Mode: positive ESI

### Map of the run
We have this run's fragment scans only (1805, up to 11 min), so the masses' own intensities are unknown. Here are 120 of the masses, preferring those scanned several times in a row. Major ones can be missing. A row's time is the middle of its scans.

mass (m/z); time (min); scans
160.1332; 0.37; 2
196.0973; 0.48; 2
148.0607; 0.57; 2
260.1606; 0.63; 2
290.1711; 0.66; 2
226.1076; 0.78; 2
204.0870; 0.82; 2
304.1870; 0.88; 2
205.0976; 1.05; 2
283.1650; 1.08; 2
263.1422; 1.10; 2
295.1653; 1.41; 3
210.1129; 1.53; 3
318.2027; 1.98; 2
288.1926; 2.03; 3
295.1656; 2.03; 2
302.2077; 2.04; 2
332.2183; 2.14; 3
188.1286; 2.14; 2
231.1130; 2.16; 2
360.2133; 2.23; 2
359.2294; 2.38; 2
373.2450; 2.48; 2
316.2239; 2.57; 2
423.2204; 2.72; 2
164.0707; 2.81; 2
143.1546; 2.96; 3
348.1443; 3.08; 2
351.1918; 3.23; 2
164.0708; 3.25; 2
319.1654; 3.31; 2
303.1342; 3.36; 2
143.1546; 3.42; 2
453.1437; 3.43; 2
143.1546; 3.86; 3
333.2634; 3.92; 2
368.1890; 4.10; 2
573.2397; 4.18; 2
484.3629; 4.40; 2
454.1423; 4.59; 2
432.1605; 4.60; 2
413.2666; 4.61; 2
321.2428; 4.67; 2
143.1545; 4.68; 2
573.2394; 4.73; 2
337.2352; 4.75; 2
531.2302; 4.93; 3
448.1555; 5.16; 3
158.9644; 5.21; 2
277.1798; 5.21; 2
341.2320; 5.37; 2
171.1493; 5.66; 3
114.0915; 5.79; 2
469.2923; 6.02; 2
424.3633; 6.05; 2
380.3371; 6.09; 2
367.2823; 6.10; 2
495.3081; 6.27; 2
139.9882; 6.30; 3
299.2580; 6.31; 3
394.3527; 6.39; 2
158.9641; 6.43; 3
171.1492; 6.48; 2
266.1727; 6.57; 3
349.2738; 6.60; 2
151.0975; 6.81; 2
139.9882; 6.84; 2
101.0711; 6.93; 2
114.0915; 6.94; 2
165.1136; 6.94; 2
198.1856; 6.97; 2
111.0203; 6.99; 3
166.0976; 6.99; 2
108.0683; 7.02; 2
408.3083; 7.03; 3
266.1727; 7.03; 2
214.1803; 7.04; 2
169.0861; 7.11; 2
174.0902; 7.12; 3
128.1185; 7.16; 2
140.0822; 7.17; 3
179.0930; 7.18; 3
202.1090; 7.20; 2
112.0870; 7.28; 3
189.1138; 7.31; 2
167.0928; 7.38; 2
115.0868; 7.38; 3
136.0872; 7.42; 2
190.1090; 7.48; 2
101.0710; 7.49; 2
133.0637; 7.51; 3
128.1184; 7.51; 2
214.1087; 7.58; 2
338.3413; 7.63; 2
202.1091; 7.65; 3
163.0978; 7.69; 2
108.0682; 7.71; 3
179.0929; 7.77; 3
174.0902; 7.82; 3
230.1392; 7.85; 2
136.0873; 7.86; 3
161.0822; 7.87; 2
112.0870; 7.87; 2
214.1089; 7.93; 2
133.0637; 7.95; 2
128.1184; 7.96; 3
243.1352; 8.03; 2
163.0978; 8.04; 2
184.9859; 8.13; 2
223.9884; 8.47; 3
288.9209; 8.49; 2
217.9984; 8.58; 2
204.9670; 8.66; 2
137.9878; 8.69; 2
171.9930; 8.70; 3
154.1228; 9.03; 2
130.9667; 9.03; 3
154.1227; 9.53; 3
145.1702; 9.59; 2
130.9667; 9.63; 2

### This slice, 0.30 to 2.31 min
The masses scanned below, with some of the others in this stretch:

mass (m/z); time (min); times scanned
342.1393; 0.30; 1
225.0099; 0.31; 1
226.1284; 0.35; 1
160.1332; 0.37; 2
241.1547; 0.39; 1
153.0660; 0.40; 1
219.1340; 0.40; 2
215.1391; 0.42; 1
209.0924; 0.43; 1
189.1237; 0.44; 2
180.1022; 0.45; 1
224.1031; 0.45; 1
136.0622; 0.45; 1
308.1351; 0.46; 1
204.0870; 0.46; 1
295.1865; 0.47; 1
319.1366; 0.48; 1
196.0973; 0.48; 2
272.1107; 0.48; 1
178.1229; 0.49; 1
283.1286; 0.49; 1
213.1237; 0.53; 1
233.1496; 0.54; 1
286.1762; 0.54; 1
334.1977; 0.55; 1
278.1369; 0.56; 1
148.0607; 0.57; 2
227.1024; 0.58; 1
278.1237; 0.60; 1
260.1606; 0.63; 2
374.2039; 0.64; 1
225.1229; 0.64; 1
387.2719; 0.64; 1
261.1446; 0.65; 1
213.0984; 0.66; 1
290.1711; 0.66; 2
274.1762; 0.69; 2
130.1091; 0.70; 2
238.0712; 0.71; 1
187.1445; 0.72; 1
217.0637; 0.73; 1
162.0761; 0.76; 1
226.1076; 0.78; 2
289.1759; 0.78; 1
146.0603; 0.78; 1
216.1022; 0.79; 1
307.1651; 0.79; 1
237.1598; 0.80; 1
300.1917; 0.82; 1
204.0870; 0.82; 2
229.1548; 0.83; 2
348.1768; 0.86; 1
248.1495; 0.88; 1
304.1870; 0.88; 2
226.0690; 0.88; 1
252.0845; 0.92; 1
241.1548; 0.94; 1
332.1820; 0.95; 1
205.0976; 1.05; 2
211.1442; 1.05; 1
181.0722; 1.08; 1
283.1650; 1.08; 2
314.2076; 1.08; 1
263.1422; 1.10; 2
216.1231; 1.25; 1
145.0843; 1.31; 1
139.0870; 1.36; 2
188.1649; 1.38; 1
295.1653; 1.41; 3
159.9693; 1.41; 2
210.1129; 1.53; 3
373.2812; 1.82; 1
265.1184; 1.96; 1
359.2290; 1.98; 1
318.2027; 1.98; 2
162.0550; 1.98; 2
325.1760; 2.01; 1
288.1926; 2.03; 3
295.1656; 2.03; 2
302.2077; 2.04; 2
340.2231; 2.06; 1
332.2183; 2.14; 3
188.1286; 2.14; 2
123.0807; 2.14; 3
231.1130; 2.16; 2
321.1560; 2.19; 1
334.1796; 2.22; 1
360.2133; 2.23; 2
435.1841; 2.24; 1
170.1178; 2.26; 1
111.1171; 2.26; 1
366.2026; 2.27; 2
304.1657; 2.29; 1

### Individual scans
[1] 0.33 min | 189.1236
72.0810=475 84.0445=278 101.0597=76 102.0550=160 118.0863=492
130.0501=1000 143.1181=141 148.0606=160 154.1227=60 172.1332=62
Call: Fragments: 143.1181 C7H15N2O+, 130.0501 C5H8NO3+, 118.0863 C5H12NO2+, 102.0550 C4H8NO2+, 84.0445 C4H6NO+, 72.0810 C4H10N+. Ion C8H17N2O3+, likely [M+H]+ of C8H16N2O3; structure open. Estimated probability 0.76.

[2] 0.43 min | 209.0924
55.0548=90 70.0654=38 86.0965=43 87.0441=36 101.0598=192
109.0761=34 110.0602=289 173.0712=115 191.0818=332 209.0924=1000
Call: Fragment formulas: 191.0818 C10H11N2O2+, 173.0712 C10H9N2O+, 110.0602 C6H8NO+, 101.0598 C5H9O2+. Ion formula C10H13N2O3+; adduct and structure open. Estimated probability 0.99.

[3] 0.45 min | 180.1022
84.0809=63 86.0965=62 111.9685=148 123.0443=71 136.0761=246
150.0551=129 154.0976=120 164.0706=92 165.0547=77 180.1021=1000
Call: Peaks explained: 164.0706 C9H10NO2+, 150.0551 C8H8NO2+, 136.0761 C8H10NO+, 123.0443 C7H7O2+, 84.0809 C5H10N+. Ion formula C10H14NO2+; adduct and structure open.

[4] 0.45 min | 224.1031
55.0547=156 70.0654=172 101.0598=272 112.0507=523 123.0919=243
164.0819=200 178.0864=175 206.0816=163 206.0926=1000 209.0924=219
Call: Assigned ions: 206.0926 C10H12N3O2+, 112.0507 C4H6N3O+. Ion C10H14N3O3+, likely [M+H]+ of C10H13N3O3; structure open. Estimated probability 0.76.

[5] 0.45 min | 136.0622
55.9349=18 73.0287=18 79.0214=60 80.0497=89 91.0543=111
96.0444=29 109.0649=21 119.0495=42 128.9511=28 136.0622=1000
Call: Ion formula probably C5H6N5+. This scan alone may not settle the call.

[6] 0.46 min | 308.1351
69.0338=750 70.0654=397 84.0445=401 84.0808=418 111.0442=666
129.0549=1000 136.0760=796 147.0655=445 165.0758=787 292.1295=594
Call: Ion formula probably C12H22NO8+. This scan alone may not settle the call. Estimated probability 0.53.

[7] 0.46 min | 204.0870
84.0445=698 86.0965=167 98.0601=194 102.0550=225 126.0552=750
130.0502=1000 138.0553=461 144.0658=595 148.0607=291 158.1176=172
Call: Assigned product ions: 144.0658 C6H10NO3+, 130.0502 C5H8NO3+, 126.0552 C6H8NO2+, 84.0445 C4H6NO+. [M+H]+ of C8H13NO5; a weak lead is 2-(propanoylamino)pentanedioic acid, CCC(=O)NC(CCC(=O)O)C(=O)O or something close to it. Estimated probability 0.57. Likely class: Carboxylic acids and derivatives.
Candidates for C8H13NO5 [M+H]+, with the chance of each: 2-(propanoylamino)pentanedioic acid, CCC(=O)NC(CCC(=O)O)C(=O)O (0.41) | none of these (0.59)

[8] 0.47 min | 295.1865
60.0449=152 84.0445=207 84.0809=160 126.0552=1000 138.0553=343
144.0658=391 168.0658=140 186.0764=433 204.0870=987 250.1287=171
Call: Peaks explained: 144.0658 C6H10NO3+, 138.0553 C7H8NO2+, 126.0552 C6H8NO2+, 84.0445 C4H6NO+. Ion C12H27N2O6+, likely [M+NH4]+ of C12H23NO6; structure open. Estimated probability 0.92. Likely class: Organooxygen compounds.
Candidates for C12H23NO6 [M+NH4]+, with the chance of each: CCC(C)OC1OC(CO)C(O)C(O)C1NC(C)=O (0.09) | CCCCOC1OC(CO)C(O)C(O)C1NC(C)=O (0.09) | tert-Butyl 2-acetamido-2-deoxy-b-glucopyranoside, CC(=O)NC1C(OC(C)(C)C)OC(CO)C(O)C1O (0.09) | none of these (0.73)

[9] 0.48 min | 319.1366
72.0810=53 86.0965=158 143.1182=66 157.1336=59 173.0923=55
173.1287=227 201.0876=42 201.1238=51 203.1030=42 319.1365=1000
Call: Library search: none. Formula candidates: C10H19N6O6+ 0.12. By mass alone: 173.1287 C8H17N2O2+, 173.0923 C7H13N2O3+, 157.1336 C8H17N2O+, 143.1182 C7H15N2O+, 86.0965 C5H12N+. Commonly read as 86.0965 (leucine or isoleucine immonium), though other structures fit.

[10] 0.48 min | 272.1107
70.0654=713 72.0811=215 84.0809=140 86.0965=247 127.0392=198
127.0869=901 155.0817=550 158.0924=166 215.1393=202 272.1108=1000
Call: Ion formula probably C10H19NNaO6+. Another ion of the same compound would help confirm this. Estimated probability 0.70.

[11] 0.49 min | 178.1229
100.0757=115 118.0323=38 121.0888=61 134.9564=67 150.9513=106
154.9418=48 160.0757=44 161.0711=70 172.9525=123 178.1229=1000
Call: Ion formula probably C11H16NO+.

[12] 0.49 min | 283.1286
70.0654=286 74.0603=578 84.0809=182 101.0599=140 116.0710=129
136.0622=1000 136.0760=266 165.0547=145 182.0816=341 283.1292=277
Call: Ion formula C13H19N2O5+; adduct and structure open. Estimated probability 0.97. Likely class: Carboxylic acids and derivatives.

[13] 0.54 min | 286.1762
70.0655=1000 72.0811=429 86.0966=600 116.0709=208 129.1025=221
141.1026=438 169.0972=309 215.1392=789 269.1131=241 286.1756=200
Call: Ion C13H24N3O4+, likely [M+H]+ of C13H23N3O4; structure open. Estimated probability 0.94. Likely class: Carboxylic acids and derivatives.

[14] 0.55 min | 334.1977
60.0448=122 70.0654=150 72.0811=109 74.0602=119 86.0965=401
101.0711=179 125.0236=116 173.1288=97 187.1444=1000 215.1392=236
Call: Peaks explained: 215.1392 C10H19N2O3+, 187.1444 C9H19N2O2+, 86.0965 C5H12N+. Ion C14H28N3O6+, likely [M+H]+ of C14H27N3O6; structure open. Estimated probability 0.94. Likely class: Polypeptides.
Candidates for C14H27N3O6 [M+H]+, with the chance of each: Thr-Leu-Thr, CC(C)CC(NC(=O)C(N)C(C)O)C(=O)NC(C(=O)O)C(C)O (0.19) | Thr-Ile-Thr, CCC(C)C(NC(=O)C(N)C(C)O)C(=O)NC(C(=O)O)C(C)O (0.11) | none of these (0.70)

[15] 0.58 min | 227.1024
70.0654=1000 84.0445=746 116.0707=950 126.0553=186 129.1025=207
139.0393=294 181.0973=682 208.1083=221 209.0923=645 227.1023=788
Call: Peaks explained: 181.0973 C9H13N2O2+, 116.0707 C5H10NO2+, 84.0445 C4H6NO+, 70.0654 C4H8N+. Ion C10H15N2O4+, likely [M+H]+ of C10H14N2O4; structure open. Estimated probability 0.90. Likely class: Carboxylic acids and derivatives.

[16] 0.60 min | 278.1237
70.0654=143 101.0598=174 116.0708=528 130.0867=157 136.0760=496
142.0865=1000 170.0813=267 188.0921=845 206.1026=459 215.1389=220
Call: Assigned product ions: 206.1026 C8H16NO5+, 188.0921 C8H14NO4+, 170.0813 C8H12NO3+, 142.0865 C7H12NO2+, 136.0760 C8H10NO+, 116.0708 C5H10NO2+. Ion C11H20NO7+, likely [M+H]+ of C11H19NO7; structure open. Estimated probability 0.92. Likely class: Carboxylic acids and derivatives.

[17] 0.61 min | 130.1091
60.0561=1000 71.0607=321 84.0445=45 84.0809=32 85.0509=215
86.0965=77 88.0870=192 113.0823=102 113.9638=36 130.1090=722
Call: Ion C4H12N5+, likely [M+H]+ of C4H11N5; structure open. Estimated probability 0.99. Likely class: Organonitrogen compounds.

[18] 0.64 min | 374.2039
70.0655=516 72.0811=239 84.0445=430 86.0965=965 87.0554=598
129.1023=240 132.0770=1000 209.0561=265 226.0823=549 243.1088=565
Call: Assigned ions: 132.0770 C4H10N3O2+, 86.0965 C5H12N+. Ion C15H28N5O6+, likely [M+H]+ of C15H27N5O6; structure open. Estimated probability 0.97. Likely class: Polypeptides.
Candidates for C15H27N5O6 [M+H]+, with the chance of each: Asn-Gln-Ile, CCC(C)C(NC(=O)C(CCC(N)=O)NC(=O)C(N)CC(N)=O)C(=O)O (0.09) | Asn-Gln-Leu, CC(C)CC(NC(=O)C(CCC(N)=O)NC(=O)C(N)CC(N)=O)C(=O)O (0.07) | none of these (0.84)

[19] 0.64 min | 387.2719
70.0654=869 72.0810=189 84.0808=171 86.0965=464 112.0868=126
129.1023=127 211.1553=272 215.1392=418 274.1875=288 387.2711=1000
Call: Assigned ions: 86.0965 C5H12N+, 70.0654 C4H8N+. Ion C17H35N6O4+, likely [M+H]+ of C17H34N6O4; structure open. Estimated probability 0.95. Likely class: Polypeptides.

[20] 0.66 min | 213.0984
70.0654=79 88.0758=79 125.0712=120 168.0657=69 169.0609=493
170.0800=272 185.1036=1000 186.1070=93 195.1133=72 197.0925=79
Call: Fragment formulas: 185.1036 C7H13N4O2+, 169.0609 C7H9N2O3+, 125.0712 C6H9N2O+, 70.0654 C4H8N+. Ion C8H13N4O3+, likely [M+H]+ of C8H12N4O3; structure open. Estimated probability 0.91.
Candidates for C8H12N4O3 [M+H]+, with the chance of each: CN(C=O)c1c(N)n(C)c(=O)n(C)c1=O (0.48) | none of these (0.52)

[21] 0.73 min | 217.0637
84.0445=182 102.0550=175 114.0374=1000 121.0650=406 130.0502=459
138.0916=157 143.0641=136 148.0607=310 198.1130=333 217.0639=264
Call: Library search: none. Formula candidates: C8H13N2O3S+ 0.72. The first would be C8H12N2O3S as [M+H]+. If C8H13N2O3S+: assigned product ions: 130.0502 C5H8NO3+, 121.0650 C8H9O+, 114.0374 C5H8NS+, 84.0445 C4H6NO+. Losses from the precursor: C2H2O3 to 143.0641.

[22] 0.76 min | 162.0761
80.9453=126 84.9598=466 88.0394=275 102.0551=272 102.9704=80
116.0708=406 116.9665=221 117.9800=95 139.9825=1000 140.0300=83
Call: Fragments: 116.0708 C5H10NO2+, 102.0551 C4H8NO2+, 88.0394 C3H6NO2+. Ion formula C6H12NO4+; adduct and structure open. May be an in-source fragment. Much of the strong signal is not assigned to this ion.

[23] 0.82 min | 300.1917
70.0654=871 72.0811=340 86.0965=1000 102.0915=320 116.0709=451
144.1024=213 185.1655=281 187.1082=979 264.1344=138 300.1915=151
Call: Peaks explained: 187.1082 C8H15N2O3+, 86.0965 C5H12N+. Ion C14H26N3O4+, likely [M+H]+ of C14H25N3O4; structure open. Estimated probability 0.96.
Candidates for C14H25N3O4 [M+H]+, with the chance of each: Ile-Pro-Ala, CCC(C)C(N)C(=O)N1CCCC1C(=O)NC(C)C(=O)O (0.17) | Leu-Pro-Ala, CC(C)CC(N)C(=O)N1CCCC1C(=O)NC(C)C(=O)O (0.03) | none of these (0.80)

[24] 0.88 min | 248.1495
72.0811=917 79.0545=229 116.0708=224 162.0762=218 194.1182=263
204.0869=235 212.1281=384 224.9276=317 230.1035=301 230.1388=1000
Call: Assigned ions: 230.1388 C11H20NO4+, 212.1281 C11H18NO3+, 194.1182 C11H16NO2+, 72.0811 C4H10N+. Ion C11H22NO5+, likely [M+H]+ of C11H21NO5; structure open. Estimated probability 0.94.

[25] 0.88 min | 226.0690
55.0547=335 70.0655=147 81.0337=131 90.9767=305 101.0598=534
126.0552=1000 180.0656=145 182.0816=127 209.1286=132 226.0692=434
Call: Ion C8H13NNaO5+, likely [M+Na]+ of C8H13NO5; structure open. Estimated probability 0.92. Likely class: Carboxylic acids and derivatives. Another ion of the same compound would help confirm this.

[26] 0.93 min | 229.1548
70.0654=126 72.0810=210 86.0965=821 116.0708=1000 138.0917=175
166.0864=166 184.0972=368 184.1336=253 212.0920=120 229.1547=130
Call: Peaks explained: 184.0972 C9H14NO3+, 116.0708 C5H10NO2+, 86.0965 C5H12N+. Ion C11H21N2O3+, likely [M+H]+ of C11H20N2O3; structure open. Estimated probability 1.00. Likely class: Carboxylic acids and derivatives.
Candidates for C11H20N2O3 [M+H]+, with the chance of each: H-Ile-Pro-OH, CCC(C)C(N)C(=O)N1CCCC1C(=O)O (0.09) | Leucylproline, CC(C)CC(N)C(=O)N1CCCC1C(=O)O (0.07) | 1-[(2S)-2-aminohexanoyl]pyrrolidine-2-carboxylic acid, CCCCC(N)C(=O)N1CCCC1C(=O)O (0.04) | none of these (0.80)

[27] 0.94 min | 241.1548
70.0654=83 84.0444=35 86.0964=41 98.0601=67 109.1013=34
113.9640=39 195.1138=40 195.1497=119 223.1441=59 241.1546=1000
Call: Ion formula C12H21N2O3+; adduct and structure open. Estimated probability 0.98.

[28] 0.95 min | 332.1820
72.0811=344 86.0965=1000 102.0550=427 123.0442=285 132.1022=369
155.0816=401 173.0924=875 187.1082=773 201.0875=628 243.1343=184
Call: Assigned ions: 201.0875 C8H13N2O4+, 187.1082 C8H15N2O3+, 173.0924 C7H13N2O3+, 155.0816 C7H11N2O2+, 102.0550 C4H8NO2+, 86.0965 C5H12N+. Ion C14H26N3O6+, likely [M+H]+ of C14H25N3O6; structure open. Estimated probability 0.96.
Candidates for C14H25N3O6 [M+H]+, with the chance of each: Asp-Val-Val, CC(C)C(NC(=O)C(NC(=O)C(N)CC(=O)O)C(C)C)C(=O)O (0.14) | none of these (0.86)

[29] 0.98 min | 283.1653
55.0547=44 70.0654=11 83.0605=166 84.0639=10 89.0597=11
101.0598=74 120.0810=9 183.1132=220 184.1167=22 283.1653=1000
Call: Ion formula probably C14H23N2O4+. Estimated probability 0.62.
Candidates for C14H23N2O4 [M]+, with the chance of each: Cc1n(CCCCC(=O)O)cc[n+]1CCCCC(=O)O (in silico) (0.16) | none of these (0.84)

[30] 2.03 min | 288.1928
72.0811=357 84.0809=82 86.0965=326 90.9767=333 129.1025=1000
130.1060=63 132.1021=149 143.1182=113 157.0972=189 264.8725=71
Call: Assigned product ions: 129.1025 C6H13N2O+, 72.0811 C4H10N+. Ion C13H26N3O4+, likely [M+H]+ of C13H25N3O4; structure open. Estimated probability 0.96. Likely class: Carboxylic acids and derivatives.
Candidates for C13H25N3O4 [M+H]+, with the chance of each: Gly-Val-Leu, CC(C)CC(NC(=O)C(NC(=O)CN)C(C)C)C(=O)O (0.32) | Gly-Val-Ile, CCC(C)C(NC(=O)C(NC(=O)CN)C(C)C)C(=O)O (0.07) | none of these (0.61)

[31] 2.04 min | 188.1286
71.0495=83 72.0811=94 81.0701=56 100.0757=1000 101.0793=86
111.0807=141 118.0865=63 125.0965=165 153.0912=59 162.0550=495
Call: Peaks explained: 125.0965 C8H13O+, 100.0757 C5H10NO+. Ion formula C9H18NO3+; adduct and structure open. Estimated probability 1.00.

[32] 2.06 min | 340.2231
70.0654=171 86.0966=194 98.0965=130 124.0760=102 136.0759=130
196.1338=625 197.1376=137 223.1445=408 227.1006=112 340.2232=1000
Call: Assigned ions: 223.1445 C12H19N2O2+, 196.1338 C11H18NO2+, 136.0759 C8H10NO+, 98.0965 C6H12N+, 86.0966 C5H12N+, 70.0654 C4H8N+. Ion formula probably C17H30N3O4+. Estimated probability 0.81.

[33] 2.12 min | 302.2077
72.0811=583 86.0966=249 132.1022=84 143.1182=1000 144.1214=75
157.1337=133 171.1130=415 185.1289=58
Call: Fragment formulas: 171.1130 C8H15N2O2+, 143.1182 C7H15N2O+, 72.0811 C4H10N+. Ion C14H28N3O4+, likely [M+H]+ of C14H27N3O4; structure open. Estimated probability 1.00.
Candidates for C14H27N3O4 [M+H]+, with the chance of each: Ala-Val-Ile, CCC(C)C(NC(=O)C(NC(=O)C(C)N)C(C)C)C(=O)O (0.18) | Ala-Val-Leu, CC(C)CC(NC(=O)C(NC(=O)C(C)N)C(C)C)C(=O)O (0.12) | none of these (0.70)

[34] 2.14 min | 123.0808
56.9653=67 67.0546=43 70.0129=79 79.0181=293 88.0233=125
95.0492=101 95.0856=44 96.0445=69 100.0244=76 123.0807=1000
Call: Peaks explained: 95.0856 C7H11+, 95.0492 C6H7O+, 79.0181 C5H3O+, 67.0546 C5H7+. Ion C8H11O+, likely [M+H]+ of C8H10O; structure open. Estimated probability 0.95.

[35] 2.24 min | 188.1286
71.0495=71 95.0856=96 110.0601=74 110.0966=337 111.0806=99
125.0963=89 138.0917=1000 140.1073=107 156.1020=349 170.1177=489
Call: Fragments: 170.1177 C9H16NO2+, 156.1020 C8H14NO2+, 138.0917 C8H12NO+. Ion C9H18NO3+, likely [M+H]+ of C9H17NO3; structure open. Estimated probability 0.97.

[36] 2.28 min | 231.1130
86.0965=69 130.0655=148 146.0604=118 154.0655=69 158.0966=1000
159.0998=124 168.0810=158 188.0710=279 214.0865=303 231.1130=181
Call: The precursor loses H3N (ammonia) to 214.0865. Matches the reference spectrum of Tetrahydroharman-3-carboxylic acid. Formula C13H14N2O2, ion [M+H]+, structure CC1NC(C(=O)O)Cc2c1[nH]c1ccccc21. (Alkaloids and derivatives / Harmala alkaloids)

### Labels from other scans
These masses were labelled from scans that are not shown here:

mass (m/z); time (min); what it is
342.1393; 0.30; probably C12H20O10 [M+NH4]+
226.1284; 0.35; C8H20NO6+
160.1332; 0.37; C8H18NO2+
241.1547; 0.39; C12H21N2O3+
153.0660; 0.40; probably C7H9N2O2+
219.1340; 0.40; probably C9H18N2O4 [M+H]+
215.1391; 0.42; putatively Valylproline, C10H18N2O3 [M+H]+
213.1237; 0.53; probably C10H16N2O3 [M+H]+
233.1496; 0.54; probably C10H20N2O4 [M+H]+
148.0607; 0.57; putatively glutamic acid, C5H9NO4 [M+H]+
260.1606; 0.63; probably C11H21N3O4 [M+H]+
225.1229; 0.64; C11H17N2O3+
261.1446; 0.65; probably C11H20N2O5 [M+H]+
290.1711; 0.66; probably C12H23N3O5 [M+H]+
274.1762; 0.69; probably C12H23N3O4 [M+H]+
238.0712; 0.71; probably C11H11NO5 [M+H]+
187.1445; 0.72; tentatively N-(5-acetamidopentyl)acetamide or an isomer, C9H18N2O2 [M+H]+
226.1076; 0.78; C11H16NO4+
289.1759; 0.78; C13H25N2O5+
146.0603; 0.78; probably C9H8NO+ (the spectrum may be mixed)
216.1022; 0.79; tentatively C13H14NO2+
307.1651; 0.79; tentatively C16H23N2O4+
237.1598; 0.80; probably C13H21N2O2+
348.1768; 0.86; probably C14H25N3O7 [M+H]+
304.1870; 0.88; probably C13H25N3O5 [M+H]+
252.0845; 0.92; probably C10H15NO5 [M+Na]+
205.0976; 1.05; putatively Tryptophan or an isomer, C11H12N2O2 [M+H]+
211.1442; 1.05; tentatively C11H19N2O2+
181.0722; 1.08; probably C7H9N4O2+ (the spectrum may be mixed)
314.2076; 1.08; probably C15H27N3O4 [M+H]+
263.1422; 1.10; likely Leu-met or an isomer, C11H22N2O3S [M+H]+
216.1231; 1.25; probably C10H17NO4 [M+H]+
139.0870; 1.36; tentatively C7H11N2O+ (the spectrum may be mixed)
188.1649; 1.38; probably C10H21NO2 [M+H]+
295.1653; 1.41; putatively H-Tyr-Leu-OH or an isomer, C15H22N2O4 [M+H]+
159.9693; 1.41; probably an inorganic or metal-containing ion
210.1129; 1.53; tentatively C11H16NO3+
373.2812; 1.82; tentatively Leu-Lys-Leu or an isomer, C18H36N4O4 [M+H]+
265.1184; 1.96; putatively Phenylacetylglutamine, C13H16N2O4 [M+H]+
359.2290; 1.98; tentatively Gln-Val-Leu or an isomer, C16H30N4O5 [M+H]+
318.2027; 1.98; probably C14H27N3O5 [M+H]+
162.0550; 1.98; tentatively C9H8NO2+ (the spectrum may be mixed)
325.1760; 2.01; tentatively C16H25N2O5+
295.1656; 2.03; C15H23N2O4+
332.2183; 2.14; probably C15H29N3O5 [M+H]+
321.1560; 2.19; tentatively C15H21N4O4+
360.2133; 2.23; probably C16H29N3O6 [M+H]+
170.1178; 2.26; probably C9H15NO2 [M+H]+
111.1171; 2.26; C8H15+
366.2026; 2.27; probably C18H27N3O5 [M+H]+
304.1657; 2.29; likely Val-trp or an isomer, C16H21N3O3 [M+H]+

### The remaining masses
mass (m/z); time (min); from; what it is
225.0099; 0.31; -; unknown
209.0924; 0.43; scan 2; C10H13N2O3+
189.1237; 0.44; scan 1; probably C8H16N2O3 [M+H]+
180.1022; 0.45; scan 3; probably C10H14NO2+
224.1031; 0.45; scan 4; probably C10H13N3O3 [M+H]+
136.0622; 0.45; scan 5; tentatively C5H6N5+
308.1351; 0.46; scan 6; tentatively C12H22NO8+
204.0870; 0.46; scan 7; tentatively 2-(propanoylamino)pentanedioic acid or an isomer, C8H13NO5 [M+H]+
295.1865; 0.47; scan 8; probably C12H23NO6 [M+NH4]+
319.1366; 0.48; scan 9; unknown
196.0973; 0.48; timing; probably [M+H-NH3]+ of the molecule that gives 213.1237 (C10H16N2O3)
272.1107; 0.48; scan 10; tentatively C10H19NNaO6+
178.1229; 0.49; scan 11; tentatively C11H16NO+
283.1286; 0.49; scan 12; C13H19N2O5+
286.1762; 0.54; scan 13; probably C13H23N3O4 [M+H]+
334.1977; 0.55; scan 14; probably C14H27N3O6 [M+H]+
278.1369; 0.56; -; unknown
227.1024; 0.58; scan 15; probably C10H14N2O4 [M+H]+
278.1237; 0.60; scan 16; probably C11H19NO7 [M+H]+
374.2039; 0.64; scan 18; probably C15H27N5O6 [M+H]+
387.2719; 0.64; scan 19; probably C17H34N6O4 [M+H]+
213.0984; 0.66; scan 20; probably C8H12N4O3 [M+H]+
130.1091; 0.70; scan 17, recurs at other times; probably C4H11N5 [M+H]+ (perhaps background, or a peak's tail)
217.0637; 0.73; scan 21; unknown
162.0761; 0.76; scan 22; probably C6H12NO4+ (the spectrum may be mixed)
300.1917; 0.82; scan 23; probably C14H25N3O4 [M+H]+
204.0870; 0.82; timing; probably [M+H]+ of the molecule that gives 226.0690 (C8H13NO5)
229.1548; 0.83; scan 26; probably C11H20N2O3 [M+H]+
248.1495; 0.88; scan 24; probably C11H21NO5 [M+H]+
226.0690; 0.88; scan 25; probably C8H13NO5 [M+Na]+
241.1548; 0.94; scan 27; C12H21N2O3+
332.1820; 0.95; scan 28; probably C14H25N3O6 [M+H]+
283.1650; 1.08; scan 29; tentatively C14H23N2O4+
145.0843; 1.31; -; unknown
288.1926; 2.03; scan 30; probably C13H25N3O4 [M+H]+
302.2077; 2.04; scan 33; probably C14H27N3O4 [M+H]+
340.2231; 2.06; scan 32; tentatively C17H30N3O4+
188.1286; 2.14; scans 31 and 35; probably C9H17NO3 [M+H]+
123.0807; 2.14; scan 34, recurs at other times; probably C8H10O [M+H]+ (perhaps background, or a peak's tail)
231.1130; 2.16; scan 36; putatively Tetrahydroharman-3-carboxylic acid, C13H14N2O2 [M+H]+
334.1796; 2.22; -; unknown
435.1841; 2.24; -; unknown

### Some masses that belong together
- At 0.53 min, 2 masses probably come from one molecule, C10H16N2O3: 213.1237 [M+H]+ and 196.0973 [M+H-NH3]+.
- At 0.88 min, 2 masses probably come from one molecule, C8H13NO5: 226.0690 [M+Na]+ and 204.0870 [M+H]+.